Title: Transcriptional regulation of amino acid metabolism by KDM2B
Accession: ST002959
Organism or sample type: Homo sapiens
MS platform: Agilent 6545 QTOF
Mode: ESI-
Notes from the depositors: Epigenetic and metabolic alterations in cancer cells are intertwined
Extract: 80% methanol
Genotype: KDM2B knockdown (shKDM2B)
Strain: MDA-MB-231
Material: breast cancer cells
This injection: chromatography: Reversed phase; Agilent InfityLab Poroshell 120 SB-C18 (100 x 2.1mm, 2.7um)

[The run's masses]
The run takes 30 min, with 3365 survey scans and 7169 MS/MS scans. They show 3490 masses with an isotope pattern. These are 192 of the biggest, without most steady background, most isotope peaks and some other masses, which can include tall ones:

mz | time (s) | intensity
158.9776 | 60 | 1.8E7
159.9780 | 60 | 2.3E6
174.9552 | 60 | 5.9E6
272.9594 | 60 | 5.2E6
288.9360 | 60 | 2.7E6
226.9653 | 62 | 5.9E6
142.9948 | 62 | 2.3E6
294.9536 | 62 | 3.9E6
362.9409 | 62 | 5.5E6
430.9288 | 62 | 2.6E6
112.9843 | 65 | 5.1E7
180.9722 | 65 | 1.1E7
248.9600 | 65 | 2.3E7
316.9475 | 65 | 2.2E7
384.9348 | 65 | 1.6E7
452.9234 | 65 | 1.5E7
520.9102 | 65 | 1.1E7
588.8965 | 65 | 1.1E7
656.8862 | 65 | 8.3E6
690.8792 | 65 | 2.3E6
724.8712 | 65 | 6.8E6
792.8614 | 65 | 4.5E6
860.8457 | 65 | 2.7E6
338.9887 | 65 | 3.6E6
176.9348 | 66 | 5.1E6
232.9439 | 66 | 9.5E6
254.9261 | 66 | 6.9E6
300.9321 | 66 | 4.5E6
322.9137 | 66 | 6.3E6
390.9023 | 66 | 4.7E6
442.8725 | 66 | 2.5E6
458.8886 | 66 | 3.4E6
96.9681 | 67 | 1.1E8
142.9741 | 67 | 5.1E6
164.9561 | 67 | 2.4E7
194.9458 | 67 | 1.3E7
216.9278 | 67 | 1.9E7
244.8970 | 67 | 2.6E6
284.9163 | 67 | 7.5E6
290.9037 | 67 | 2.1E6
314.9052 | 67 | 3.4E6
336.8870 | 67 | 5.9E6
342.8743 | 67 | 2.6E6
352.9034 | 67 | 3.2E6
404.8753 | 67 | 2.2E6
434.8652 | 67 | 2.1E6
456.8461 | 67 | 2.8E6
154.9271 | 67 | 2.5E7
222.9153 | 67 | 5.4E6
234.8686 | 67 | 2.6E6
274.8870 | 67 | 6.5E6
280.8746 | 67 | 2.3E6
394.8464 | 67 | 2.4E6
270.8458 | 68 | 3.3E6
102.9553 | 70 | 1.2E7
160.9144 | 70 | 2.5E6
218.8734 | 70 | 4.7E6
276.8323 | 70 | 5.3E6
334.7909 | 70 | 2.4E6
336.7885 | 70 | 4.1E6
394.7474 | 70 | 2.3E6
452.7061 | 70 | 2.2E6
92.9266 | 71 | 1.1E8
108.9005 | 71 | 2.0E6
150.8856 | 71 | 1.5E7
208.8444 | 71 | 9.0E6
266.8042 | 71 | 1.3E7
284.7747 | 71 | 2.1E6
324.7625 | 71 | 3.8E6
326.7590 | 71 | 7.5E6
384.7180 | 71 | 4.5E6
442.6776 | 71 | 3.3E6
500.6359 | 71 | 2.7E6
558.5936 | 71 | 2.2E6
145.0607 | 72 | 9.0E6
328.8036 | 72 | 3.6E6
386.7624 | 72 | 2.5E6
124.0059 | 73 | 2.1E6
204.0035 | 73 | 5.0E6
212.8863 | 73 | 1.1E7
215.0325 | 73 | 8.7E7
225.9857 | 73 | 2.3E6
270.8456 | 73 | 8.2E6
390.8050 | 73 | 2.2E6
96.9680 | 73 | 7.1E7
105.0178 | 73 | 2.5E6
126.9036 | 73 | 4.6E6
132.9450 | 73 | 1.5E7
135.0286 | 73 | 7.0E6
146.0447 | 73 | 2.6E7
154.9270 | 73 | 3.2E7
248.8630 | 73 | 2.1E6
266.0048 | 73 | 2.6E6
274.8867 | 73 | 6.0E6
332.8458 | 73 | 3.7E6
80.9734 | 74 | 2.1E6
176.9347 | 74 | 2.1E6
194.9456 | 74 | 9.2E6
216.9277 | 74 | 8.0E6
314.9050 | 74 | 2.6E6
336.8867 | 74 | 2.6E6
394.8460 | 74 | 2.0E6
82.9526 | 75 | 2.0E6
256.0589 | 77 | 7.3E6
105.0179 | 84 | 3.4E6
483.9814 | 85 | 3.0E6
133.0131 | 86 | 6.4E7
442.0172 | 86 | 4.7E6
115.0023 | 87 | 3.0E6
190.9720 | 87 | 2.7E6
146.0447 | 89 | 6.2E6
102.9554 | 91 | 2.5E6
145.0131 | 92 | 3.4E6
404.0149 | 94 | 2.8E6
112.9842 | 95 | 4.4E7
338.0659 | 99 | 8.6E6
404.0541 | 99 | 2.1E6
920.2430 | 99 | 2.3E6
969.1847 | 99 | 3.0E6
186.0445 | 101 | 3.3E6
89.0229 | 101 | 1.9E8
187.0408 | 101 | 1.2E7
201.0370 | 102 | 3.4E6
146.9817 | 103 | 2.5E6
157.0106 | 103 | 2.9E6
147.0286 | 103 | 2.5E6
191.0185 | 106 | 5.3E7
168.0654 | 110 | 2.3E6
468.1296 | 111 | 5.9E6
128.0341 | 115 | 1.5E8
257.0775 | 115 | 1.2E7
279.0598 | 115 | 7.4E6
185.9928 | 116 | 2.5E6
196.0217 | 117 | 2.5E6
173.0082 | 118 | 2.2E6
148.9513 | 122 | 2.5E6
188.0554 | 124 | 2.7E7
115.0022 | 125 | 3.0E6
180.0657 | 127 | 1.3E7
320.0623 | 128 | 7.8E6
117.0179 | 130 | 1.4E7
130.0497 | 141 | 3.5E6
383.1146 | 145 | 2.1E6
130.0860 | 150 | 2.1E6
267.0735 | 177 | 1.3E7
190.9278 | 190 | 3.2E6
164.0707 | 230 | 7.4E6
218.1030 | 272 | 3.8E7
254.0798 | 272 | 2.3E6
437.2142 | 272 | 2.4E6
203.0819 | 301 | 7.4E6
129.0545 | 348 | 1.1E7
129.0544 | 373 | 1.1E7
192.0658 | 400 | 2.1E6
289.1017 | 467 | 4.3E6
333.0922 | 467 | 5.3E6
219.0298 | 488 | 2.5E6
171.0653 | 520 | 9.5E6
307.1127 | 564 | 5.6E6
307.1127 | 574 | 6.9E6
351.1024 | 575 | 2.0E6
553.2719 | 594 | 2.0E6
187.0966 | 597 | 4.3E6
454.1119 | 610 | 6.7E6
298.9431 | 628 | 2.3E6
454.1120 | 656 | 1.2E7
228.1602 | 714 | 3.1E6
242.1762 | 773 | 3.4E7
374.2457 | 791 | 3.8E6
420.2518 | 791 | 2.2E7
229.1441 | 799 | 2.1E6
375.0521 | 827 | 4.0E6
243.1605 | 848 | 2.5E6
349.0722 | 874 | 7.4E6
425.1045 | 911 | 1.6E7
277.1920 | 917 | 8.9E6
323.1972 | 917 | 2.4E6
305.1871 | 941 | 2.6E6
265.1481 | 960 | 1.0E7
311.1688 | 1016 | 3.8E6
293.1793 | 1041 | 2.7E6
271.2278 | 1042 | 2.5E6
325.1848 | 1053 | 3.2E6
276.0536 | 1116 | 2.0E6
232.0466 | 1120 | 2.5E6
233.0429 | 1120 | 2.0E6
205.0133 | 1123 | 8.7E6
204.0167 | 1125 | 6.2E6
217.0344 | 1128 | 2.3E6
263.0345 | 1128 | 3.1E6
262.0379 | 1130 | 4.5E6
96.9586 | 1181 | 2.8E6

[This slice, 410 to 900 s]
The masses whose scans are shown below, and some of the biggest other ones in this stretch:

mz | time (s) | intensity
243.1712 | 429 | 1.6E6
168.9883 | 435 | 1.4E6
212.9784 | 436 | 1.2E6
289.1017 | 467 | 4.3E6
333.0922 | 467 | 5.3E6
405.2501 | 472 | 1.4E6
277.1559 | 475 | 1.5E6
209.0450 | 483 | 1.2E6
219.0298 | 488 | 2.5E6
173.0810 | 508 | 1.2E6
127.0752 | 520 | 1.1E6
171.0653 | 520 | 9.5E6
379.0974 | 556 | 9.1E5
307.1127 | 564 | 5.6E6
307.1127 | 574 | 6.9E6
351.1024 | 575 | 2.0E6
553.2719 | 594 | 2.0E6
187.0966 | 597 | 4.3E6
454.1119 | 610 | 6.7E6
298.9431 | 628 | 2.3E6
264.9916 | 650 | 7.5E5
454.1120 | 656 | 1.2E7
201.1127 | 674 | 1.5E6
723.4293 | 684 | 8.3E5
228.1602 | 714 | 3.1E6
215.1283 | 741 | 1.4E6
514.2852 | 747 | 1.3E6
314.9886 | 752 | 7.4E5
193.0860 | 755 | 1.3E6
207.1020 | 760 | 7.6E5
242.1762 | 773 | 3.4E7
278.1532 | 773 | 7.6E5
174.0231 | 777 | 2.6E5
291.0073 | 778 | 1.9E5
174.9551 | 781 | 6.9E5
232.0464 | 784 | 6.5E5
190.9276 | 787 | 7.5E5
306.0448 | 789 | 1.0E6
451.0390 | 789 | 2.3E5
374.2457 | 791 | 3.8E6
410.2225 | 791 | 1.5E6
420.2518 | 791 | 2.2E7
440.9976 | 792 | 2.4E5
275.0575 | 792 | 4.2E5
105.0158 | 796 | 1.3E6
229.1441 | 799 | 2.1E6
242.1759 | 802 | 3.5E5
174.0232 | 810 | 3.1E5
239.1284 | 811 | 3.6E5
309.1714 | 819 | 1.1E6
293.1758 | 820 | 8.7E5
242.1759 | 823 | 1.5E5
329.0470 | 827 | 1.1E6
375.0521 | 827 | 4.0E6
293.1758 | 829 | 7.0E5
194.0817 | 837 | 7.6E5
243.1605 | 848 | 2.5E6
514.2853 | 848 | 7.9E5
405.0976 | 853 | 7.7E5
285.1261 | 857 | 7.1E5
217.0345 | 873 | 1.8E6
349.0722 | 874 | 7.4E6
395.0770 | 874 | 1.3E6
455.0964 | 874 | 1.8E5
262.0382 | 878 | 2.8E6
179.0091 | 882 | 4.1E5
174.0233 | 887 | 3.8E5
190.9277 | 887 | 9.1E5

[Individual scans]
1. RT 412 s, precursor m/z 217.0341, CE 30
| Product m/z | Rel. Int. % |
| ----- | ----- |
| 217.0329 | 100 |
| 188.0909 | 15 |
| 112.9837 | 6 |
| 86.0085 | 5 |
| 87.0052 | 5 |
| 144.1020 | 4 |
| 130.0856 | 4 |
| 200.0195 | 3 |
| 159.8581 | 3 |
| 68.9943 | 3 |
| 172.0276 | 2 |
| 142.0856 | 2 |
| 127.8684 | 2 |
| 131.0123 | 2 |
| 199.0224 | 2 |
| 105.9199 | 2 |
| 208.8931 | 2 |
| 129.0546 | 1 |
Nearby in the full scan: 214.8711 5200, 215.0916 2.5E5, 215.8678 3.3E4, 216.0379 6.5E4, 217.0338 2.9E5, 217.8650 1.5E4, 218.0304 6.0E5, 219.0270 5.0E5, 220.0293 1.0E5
Neutral losses: H2O to 199.0224.

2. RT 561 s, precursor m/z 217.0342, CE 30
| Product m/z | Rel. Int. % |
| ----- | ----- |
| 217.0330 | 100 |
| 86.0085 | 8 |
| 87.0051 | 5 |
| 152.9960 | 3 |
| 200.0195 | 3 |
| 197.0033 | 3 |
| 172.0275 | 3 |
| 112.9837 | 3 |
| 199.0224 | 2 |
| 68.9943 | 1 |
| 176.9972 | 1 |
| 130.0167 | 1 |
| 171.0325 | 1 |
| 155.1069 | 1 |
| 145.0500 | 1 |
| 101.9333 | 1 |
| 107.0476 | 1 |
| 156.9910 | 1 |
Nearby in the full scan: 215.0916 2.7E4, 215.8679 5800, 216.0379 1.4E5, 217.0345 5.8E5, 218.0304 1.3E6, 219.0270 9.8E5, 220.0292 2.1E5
Neutral losses: H2O to 199.0224.

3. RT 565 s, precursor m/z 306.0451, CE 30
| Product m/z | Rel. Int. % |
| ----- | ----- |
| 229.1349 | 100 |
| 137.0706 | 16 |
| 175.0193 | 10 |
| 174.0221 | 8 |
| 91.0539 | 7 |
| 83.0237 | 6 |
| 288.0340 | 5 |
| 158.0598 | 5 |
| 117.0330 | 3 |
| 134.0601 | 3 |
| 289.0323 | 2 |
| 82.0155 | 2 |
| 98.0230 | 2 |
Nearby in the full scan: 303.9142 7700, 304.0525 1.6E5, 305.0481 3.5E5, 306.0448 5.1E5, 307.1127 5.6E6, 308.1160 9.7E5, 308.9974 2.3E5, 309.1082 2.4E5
Unknown.

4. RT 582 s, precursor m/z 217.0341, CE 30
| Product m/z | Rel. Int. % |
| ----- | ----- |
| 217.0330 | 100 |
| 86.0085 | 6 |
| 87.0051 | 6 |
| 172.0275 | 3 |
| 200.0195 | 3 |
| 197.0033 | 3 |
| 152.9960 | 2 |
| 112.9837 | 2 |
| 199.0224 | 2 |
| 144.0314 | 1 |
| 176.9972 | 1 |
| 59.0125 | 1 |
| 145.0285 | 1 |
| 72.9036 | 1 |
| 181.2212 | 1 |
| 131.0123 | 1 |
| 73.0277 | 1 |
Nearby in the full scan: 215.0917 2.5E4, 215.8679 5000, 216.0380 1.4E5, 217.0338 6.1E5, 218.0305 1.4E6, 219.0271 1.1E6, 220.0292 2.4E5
Neutral losses: H2O to 199.0224.

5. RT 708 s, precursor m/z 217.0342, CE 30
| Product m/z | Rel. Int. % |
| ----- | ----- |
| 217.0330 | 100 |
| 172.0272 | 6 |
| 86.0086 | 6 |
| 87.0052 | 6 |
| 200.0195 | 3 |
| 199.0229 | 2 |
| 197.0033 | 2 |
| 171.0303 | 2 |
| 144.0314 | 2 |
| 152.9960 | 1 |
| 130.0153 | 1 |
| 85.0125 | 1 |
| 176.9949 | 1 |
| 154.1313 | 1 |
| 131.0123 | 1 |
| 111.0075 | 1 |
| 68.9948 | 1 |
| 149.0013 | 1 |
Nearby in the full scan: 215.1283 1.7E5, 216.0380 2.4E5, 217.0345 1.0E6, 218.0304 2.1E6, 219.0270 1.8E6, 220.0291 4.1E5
Neutral losses: H2O to 199.0229.

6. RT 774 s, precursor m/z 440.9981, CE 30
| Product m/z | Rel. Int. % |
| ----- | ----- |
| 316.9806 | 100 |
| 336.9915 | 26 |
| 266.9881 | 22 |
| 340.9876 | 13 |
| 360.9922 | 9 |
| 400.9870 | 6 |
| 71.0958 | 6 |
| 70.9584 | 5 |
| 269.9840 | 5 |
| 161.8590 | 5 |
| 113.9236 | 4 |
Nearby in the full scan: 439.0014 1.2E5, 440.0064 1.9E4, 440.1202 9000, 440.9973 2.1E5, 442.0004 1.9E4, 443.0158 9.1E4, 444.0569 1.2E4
Tentative formulas, best first: C15H10N2O12P-, score 0.34.

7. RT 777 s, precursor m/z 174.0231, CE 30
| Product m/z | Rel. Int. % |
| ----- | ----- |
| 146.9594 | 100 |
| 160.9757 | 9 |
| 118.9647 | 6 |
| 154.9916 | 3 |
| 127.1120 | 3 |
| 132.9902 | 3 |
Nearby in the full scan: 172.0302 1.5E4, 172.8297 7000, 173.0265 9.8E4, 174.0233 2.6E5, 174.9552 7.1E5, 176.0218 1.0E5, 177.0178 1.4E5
Reads as inorganic or metal-containing ion.

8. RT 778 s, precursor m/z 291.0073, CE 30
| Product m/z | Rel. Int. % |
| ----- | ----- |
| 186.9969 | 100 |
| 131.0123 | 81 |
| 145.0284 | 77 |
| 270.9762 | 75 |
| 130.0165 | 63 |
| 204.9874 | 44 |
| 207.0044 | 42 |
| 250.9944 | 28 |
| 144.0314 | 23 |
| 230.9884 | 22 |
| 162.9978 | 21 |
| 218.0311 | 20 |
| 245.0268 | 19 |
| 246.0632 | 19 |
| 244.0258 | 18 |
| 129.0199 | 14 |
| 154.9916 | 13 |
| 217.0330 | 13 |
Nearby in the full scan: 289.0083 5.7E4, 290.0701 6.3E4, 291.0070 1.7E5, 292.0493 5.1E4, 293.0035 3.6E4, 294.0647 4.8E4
Tentative formulas, best first: C10H6F3N2O3S-, score 0.61. Top candidate: [M-H]- of C10H7F3N2O3S.

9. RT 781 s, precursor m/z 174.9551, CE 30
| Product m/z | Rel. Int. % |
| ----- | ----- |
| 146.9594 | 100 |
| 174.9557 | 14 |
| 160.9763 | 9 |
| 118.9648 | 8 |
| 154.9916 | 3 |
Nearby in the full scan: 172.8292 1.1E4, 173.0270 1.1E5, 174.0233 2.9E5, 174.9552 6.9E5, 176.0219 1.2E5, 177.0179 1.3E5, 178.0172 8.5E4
Likely calcium adduct ion: CaC3H3O6-. A better scan would help confirm this.

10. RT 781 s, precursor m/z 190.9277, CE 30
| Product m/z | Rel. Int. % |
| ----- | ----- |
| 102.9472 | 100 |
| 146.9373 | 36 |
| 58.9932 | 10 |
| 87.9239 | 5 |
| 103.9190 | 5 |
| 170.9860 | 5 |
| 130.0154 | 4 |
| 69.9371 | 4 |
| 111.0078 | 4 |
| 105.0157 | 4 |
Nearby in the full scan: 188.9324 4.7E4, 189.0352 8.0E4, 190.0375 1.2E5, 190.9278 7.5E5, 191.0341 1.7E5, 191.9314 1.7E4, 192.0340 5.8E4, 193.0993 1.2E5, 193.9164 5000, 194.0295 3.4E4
Reads as inorganic or metal-containing ion.

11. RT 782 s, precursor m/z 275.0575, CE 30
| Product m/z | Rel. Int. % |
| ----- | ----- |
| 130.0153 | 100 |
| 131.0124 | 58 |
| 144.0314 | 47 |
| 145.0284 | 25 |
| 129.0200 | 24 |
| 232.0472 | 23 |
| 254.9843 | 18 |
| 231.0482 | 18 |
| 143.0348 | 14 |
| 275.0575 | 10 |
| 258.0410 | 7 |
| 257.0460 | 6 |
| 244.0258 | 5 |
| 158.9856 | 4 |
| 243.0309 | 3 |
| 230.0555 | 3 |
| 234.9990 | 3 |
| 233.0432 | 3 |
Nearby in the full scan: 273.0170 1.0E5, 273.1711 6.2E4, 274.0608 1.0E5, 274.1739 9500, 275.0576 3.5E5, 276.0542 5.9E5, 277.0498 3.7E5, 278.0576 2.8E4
Likely nickel adduct ion: NiC12H15N3O-.

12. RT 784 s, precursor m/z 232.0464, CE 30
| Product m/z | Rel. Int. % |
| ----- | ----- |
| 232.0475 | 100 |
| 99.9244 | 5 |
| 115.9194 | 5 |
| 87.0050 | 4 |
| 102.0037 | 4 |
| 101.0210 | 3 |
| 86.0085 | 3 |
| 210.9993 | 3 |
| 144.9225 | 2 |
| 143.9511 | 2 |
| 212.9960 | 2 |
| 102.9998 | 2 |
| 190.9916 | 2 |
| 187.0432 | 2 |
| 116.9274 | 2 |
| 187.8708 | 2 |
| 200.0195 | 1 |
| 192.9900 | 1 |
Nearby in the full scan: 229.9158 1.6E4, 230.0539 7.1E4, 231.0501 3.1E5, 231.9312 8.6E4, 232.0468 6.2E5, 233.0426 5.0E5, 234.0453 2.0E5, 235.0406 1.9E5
Neutral losses: CH4O to 200.0195.

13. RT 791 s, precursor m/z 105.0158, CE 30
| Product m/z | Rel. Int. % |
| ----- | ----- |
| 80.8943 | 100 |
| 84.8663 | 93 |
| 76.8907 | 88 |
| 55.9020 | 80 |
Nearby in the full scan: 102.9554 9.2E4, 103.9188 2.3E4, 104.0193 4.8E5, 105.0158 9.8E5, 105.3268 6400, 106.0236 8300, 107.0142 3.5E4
Reads as inorganic or metal-containing ion.

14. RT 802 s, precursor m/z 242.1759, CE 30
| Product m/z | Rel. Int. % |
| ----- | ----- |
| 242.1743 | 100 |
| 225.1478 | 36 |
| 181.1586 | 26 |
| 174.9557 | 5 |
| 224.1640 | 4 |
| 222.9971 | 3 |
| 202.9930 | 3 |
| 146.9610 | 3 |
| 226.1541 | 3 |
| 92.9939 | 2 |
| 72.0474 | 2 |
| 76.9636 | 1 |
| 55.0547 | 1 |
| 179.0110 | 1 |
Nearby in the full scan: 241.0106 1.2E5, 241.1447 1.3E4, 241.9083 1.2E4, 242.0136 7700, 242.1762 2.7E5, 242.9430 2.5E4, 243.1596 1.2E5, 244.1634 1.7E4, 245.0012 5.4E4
Ion C13H24NO3-, likely [M-H]- of C13H25NO3; structure open. Likely class: Fatty Acyls.
Ranked candidates for C13H25NO3 [M-H]-:
  13-amino-13-oxotridecanoic acid, NC(=O)CCCCCCCCCCCC(=O)O (in silico) 0.18
  something else 0.82
Peak assignments:
  m/z 181.1586 C12H21O- loss of CH3NO2
  m/z 224.1640 C13H22NO2- loss of H2O
  m/z 225.1478 C13H21O3- loss of NH3
  m/z 242.1743 precursor

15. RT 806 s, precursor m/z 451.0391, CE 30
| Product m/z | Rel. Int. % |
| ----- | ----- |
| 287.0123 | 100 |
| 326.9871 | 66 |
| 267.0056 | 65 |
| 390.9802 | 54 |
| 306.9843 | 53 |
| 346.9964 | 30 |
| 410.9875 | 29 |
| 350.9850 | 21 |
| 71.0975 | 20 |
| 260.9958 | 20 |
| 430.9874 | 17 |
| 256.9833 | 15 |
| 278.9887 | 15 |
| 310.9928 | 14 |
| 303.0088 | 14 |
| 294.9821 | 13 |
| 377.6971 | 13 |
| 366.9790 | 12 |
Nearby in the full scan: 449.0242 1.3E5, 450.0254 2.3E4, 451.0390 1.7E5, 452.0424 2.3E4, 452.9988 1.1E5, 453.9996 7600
Tentative formulas, best first: C14H16N2O13P-, score 0.19.

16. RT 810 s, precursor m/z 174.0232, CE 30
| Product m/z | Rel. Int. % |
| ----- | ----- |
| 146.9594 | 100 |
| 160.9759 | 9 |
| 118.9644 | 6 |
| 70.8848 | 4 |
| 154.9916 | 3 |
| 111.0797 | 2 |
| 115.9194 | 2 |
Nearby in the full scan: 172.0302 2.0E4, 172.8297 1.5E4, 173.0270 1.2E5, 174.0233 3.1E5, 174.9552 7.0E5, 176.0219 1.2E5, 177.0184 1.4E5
Reads as inorganic or metal-containing ion.

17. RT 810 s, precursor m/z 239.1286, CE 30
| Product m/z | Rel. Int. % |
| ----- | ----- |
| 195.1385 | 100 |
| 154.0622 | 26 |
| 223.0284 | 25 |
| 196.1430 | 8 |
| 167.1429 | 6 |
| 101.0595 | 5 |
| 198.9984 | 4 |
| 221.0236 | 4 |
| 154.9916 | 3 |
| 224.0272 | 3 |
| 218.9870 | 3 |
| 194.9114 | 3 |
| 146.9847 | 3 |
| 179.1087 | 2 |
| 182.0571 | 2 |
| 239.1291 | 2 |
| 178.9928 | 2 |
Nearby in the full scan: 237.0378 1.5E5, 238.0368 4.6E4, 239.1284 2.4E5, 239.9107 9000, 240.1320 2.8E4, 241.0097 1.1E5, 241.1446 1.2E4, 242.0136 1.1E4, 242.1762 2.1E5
Ion formula C13H19O4-; adduct and structure open. A better scan would help confirm this.

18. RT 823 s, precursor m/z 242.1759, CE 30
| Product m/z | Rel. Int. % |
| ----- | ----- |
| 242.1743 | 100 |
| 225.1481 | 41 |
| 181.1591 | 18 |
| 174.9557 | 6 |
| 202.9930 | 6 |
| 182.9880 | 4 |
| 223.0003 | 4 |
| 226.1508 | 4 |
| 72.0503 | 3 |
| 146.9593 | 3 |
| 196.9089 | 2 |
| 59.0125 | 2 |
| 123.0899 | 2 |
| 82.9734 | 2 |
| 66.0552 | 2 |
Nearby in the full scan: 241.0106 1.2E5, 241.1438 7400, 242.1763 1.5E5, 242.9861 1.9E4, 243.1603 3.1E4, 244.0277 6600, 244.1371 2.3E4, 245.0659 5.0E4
Ion C13H24NO3-, likely [M-H]- of C13H25NO3; structure open.
Ranked candidates for C13H25NO3 [M-H]-:
  13-amino-13-oxotridecanoic acid, NC(=O)CCCCCCCCCCCC(=O)O (in silico) 0.18
  something else 0.82
Peak assignments:
  m/z 59.0125 C2H3O2- loss of C11H21NO
  m/z 181.1591 C12H21O- loss of CH3NO2
  m/z 225.1481 C13H21O3- loss of NH3
  m/z 242.1743 precursor

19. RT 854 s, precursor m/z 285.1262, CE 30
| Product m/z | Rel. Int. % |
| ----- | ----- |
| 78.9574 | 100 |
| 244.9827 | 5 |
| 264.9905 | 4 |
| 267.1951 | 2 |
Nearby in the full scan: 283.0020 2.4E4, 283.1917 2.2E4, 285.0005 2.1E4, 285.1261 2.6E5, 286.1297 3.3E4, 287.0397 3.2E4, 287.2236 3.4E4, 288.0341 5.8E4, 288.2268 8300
Ion C14H22O4P-, likely [M-H]- of C14H23O4P; structure open.
Ranked candidates for C14H23O4P [M-H]-:
  (4-octylphenyl) dihydrogen phosphate, CCCCCCCCc1ccc(OP(=O)(O)O)cc1 0.09
  (2,4-ditert-butylphenyl) dihydrogen phosphate, CC(C)(C)c1ccc(OP(=O)(O)O)c(C(C)(C)C)c1 0.07
  something else 0.84
Peak assignments:
  m/z 78.9574 O3P-

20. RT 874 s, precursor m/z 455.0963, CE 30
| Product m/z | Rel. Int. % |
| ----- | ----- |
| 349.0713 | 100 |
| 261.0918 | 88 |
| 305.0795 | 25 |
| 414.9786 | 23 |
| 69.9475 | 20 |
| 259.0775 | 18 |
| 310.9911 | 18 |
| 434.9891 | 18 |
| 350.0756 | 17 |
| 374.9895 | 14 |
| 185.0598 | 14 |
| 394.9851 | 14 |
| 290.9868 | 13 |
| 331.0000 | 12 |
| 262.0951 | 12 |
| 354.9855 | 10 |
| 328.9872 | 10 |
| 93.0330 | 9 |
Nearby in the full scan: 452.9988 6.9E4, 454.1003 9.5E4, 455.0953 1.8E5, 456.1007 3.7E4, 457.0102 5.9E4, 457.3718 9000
Best ion formula, uncertain: C23H19O10-. Another ion of the same compound would help confirm this.

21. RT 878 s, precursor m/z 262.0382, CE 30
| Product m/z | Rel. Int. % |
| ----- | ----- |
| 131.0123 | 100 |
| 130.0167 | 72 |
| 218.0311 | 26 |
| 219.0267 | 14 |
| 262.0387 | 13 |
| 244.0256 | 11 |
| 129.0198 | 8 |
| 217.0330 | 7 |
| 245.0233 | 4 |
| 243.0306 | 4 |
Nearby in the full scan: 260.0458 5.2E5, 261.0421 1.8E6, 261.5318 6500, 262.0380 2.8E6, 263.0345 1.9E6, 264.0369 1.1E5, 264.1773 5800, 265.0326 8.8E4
Reads as metal adduct ion.

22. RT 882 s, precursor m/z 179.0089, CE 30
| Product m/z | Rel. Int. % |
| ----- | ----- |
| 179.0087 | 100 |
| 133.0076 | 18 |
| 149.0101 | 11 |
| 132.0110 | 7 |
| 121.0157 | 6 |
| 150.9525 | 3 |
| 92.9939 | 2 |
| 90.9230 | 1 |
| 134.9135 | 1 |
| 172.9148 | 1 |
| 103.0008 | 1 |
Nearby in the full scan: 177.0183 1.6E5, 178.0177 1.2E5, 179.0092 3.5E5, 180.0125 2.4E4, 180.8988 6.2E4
Best ion formula, uncertain: C7H3N2O4-.

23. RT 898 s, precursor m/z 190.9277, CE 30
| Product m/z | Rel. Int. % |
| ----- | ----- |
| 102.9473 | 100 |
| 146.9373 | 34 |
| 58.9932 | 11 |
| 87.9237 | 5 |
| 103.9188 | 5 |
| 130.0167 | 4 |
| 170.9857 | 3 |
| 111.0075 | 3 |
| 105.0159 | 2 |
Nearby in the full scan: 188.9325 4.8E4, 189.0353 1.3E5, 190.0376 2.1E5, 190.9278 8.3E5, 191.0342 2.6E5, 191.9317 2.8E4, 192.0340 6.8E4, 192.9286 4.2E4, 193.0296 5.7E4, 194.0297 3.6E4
Reads as inorganic or metal-containing ion.

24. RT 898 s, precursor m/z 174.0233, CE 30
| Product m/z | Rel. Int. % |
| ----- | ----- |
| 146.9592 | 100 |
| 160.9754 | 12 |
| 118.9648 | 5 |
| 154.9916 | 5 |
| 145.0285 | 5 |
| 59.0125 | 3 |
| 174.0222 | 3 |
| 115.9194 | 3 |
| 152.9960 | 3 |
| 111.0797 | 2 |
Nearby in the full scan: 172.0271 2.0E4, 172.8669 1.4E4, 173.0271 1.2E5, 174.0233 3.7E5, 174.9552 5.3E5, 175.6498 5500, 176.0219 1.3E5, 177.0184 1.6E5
Reads as inorganic or metal-containing ion.

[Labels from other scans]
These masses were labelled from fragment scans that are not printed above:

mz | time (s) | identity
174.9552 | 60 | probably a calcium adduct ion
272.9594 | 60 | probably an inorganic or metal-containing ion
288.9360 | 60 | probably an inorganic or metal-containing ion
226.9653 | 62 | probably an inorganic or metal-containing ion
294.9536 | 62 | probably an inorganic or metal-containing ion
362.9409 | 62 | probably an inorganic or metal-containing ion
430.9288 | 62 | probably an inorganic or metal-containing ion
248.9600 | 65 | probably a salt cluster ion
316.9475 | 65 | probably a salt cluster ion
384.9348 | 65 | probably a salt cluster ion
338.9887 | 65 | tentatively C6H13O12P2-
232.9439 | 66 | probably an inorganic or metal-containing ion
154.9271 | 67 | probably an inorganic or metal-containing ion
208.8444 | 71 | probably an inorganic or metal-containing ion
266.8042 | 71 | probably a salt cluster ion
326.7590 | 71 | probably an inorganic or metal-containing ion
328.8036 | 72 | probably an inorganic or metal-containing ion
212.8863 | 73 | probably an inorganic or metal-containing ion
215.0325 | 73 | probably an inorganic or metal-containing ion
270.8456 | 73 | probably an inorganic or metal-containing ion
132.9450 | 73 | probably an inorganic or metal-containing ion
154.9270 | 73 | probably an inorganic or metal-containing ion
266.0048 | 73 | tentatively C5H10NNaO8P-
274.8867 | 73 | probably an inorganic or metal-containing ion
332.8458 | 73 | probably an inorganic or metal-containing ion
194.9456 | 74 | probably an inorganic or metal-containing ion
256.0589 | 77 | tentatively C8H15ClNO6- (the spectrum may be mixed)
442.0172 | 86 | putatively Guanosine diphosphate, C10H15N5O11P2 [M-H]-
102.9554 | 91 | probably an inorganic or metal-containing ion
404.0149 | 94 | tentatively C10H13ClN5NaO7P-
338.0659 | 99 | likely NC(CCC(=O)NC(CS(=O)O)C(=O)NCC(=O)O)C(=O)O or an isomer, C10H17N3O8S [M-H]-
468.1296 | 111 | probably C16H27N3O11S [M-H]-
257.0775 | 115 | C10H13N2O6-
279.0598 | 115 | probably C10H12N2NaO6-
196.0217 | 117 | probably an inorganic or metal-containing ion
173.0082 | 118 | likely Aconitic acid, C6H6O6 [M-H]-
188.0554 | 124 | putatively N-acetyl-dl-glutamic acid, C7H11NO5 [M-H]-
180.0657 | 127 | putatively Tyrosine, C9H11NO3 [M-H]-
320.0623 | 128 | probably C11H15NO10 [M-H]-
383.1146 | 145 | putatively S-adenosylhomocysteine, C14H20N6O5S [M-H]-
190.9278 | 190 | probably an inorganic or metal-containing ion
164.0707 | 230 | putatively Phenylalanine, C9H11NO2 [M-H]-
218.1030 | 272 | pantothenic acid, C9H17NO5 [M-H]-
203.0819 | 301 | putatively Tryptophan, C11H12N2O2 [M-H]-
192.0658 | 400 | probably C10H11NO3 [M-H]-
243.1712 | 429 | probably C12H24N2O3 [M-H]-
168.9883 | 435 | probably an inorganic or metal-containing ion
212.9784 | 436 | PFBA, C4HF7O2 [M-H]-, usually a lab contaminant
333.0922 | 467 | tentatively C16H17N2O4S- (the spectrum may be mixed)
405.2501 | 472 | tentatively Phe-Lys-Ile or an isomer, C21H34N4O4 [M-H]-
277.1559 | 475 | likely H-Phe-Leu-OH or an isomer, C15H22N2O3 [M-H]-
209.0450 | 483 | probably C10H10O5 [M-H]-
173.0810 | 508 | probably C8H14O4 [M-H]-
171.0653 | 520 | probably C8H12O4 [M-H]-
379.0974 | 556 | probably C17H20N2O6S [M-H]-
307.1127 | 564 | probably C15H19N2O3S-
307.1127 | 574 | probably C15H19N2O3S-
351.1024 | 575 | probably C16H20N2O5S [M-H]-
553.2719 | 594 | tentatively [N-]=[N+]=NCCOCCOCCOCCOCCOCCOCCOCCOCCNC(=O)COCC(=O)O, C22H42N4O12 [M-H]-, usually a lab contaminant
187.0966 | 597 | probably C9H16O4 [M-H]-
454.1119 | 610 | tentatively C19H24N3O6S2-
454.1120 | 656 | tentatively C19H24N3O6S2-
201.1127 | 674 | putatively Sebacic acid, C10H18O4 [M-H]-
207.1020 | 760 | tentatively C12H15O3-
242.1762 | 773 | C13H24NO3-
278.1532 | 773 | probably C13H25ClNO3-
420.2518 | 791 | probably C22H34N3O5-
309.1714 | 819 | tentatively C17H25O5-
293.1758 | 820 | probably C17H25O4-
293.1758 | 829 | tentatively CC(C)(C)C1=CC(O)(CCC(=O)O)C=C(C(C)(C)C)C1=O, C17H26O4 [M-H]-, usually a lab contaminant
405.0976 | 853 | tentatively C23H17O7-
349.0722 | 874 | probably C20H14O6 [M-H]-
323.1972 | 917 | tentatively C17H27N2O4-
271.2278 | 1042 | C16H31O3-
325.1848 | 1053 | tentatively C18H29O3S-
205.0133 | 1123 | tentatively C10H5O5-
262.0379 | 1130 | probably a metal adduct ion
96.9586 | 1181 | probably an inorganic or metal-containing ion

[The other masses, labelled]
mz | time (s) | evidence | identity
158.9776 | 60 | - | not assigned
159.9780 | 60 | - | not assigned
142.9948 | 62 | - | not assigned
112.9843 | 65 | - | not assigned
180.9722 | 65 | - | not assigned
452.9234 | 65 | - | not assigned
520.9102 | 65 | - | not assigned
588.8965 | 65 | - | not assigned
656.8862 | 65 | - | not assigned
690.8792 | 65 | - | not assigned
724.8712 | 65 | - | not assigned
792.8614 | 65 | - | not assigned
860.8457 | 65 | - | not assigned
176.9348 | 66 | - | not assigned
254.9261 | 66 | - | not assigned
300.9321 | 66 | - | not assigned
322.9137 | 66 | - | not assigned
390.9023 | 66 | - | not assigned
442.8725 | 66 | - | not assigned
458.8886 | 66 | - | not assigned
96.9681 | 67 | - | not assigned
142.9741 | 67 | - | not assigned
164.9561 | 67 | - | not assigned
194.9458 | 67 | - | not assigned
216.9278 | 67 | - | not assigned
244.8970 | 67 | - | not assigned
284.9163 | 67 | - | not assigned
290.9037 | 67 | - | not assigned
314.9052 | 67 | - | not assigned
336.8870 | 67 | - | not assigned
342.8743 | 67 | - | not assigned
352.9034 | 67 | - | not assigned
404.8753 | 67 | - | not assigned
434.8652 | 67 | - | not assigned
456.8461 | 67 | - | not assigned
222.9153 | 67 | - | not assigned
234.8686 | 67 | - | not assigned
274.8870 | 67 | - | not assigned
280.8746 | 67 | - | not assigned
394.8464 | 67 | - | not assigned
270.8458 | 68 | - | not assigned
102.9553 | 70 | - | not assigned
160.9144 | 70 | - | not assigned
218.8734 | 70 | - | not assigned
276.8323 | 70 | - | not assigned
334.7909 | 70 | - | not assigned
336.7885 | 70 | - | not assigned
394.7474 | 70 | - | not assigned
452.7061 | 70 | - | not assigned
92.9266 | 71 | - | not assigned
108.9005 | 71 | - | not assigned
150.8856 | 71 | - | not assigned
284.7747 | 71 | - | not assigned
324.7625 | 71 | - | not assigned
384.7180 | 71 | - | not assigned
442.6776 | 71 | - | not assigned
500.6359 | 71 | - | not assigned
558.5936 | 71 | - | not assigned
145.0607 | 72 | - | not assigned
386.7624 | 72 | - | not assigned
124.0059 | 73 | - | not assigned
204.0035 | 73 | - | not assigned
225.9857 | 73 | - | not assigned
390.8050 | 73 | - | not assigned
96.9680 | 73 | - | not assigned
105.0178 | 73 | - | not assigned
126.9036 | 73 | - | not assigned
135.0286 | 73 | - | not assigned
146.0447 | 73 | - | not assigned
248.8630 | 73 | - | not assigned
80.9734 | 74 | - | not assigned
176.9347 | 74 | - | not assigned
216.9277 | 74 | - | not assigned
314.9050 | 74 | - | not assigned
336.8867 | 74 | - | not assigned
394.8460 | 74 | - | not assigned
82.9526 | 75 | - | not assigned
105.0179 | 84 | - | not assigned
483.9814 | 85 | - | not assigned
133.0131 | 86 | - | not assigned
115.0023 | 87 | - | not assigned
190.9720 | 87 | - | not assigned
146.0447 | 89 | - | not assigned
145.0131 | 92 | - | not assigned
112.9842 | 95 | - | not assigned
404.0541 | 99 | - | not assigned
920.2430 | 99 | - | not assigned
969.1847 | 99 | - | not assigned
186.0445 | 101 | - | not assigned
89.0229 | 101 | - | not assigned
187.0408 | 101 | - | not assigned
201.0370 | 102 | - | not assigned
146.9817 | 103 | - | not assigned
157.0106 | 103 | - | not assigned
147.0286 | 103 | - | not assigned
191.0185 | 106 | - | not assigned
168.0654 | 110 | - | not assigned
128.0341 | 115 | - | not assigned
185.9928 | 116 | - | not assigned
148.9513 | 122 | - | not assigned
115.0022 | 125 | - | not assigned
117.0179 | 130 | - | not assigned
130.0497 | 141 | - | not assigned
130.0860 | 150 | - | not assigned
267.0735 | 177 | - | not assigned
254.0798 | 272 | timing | probably [M+Cl]- of the molecule that gives 218.1030 (pantothenic acid)
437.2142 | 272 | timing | probably [2M-H]- of the molecule that gives 218.1030 (pantothenic acid)
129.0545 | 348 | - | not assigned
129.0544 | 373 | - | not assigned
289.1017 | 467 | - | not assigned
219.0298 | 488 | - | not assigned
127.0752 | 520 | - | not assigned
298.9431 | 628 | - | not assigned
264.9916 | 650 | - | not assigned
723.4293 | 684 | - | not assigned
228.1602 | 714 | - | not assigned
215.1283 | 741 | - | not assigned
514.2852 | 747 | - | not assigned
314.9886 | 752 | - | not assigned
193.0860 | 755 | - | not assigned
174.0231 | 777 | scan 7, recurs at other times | probably an inorganic or metal-containing ion (perhaps background, or a peak's tail)
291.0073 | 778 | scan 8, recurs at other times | not assigned (perhaps background, or a peak's tail)
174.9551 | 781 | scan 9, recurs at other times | probably a calcium adduct ion (perhaps background, or a peak's tail)
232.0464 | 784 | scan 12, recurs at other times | not assigned (perhaps background, or a peak's tail)
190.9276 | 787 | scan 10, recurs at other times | probably an inorganic or metal-containing ion (perhaps background, or a peak's tail)
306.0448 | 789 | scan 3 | not assigned
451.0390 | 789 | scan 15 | not assigned
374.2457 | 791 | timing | probably [M-H]- of the molecule that gives 420.2518 (C21H33N3O3)
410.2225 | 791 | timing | probably [M+Cl]- of the molecule that gives 420.2518 (C21H33N3O3)
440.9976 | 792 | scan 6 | not assigned
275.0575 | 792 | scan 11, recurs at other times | probably a nickel adduct ion (perhaps background, or a peak's tail)
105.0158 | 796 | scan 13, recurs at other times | probably an inorganic or metal-containing ion (perhaps background, or a peak's tail)
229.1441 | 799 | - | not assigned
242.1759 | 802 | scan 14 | probably C13H25NO3 [M-H]-
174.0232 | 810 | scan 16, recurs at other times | probably an inorganic or metal-containing ion (perhaps background, or a peak's tail)
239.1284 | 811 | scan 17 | probably C13H19O4-
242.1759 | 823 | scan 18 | probably C13H25NO3 [M-H]-
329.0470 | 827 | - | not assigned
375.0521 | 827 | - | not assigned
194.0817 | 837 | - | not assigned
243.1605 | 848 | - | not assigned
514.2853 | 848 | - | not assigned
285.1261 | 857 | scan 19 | probably C14H23O4P [M-H]-
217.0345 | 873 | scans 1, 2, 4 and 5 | not assigned
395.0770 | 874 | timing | probably [M+HCOO]- of the molecule that gives 349.0722 (C20H14O6)
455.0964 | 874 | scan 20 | tentatively C23H19O10-
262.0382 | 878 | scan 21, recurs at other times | probably a metal adduct ion (perhaps background, or a peak's tail)
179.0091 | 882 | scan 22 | tentatively C7H3N2O4-
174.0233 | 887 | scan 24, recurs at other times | probably an inorganic or metal-containing ion (perhaps background, or a peak's tail)
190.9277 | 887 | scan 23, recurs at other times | probably an inorganic or metal-containing ion (perhaps background, or a peak's tail)
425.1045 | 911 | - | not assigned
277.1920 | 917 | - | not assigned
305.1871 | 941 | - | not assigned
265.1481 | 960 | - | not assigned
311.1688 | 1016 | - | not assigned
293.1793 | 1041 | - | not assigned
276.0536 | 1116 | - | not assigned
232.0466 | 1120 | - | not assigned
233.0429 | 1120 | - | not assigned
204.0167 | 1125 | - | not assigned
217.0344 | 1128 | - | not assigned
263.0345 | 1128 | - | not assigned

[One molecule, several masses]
- At 272 s, 3 masses probably come from one molecule, pantothenic acid (C9H17NO5): 218.1030 [M-H]-, 254.0798 [M+Cl]- and 437.2142 [2M-H]-.
- At 791 s, 3 masses probably come from one molecule, C21H33N3O3: 420.2518 [M+HCOO]-, 374.2457 [M-H]- and 410.2225 [M+Cl]-.
- At 874 s, 2 masses probably come from one molecule, C20H14O6: 349.0722 [M-H]- and 395.0770 [M+HCOO]-.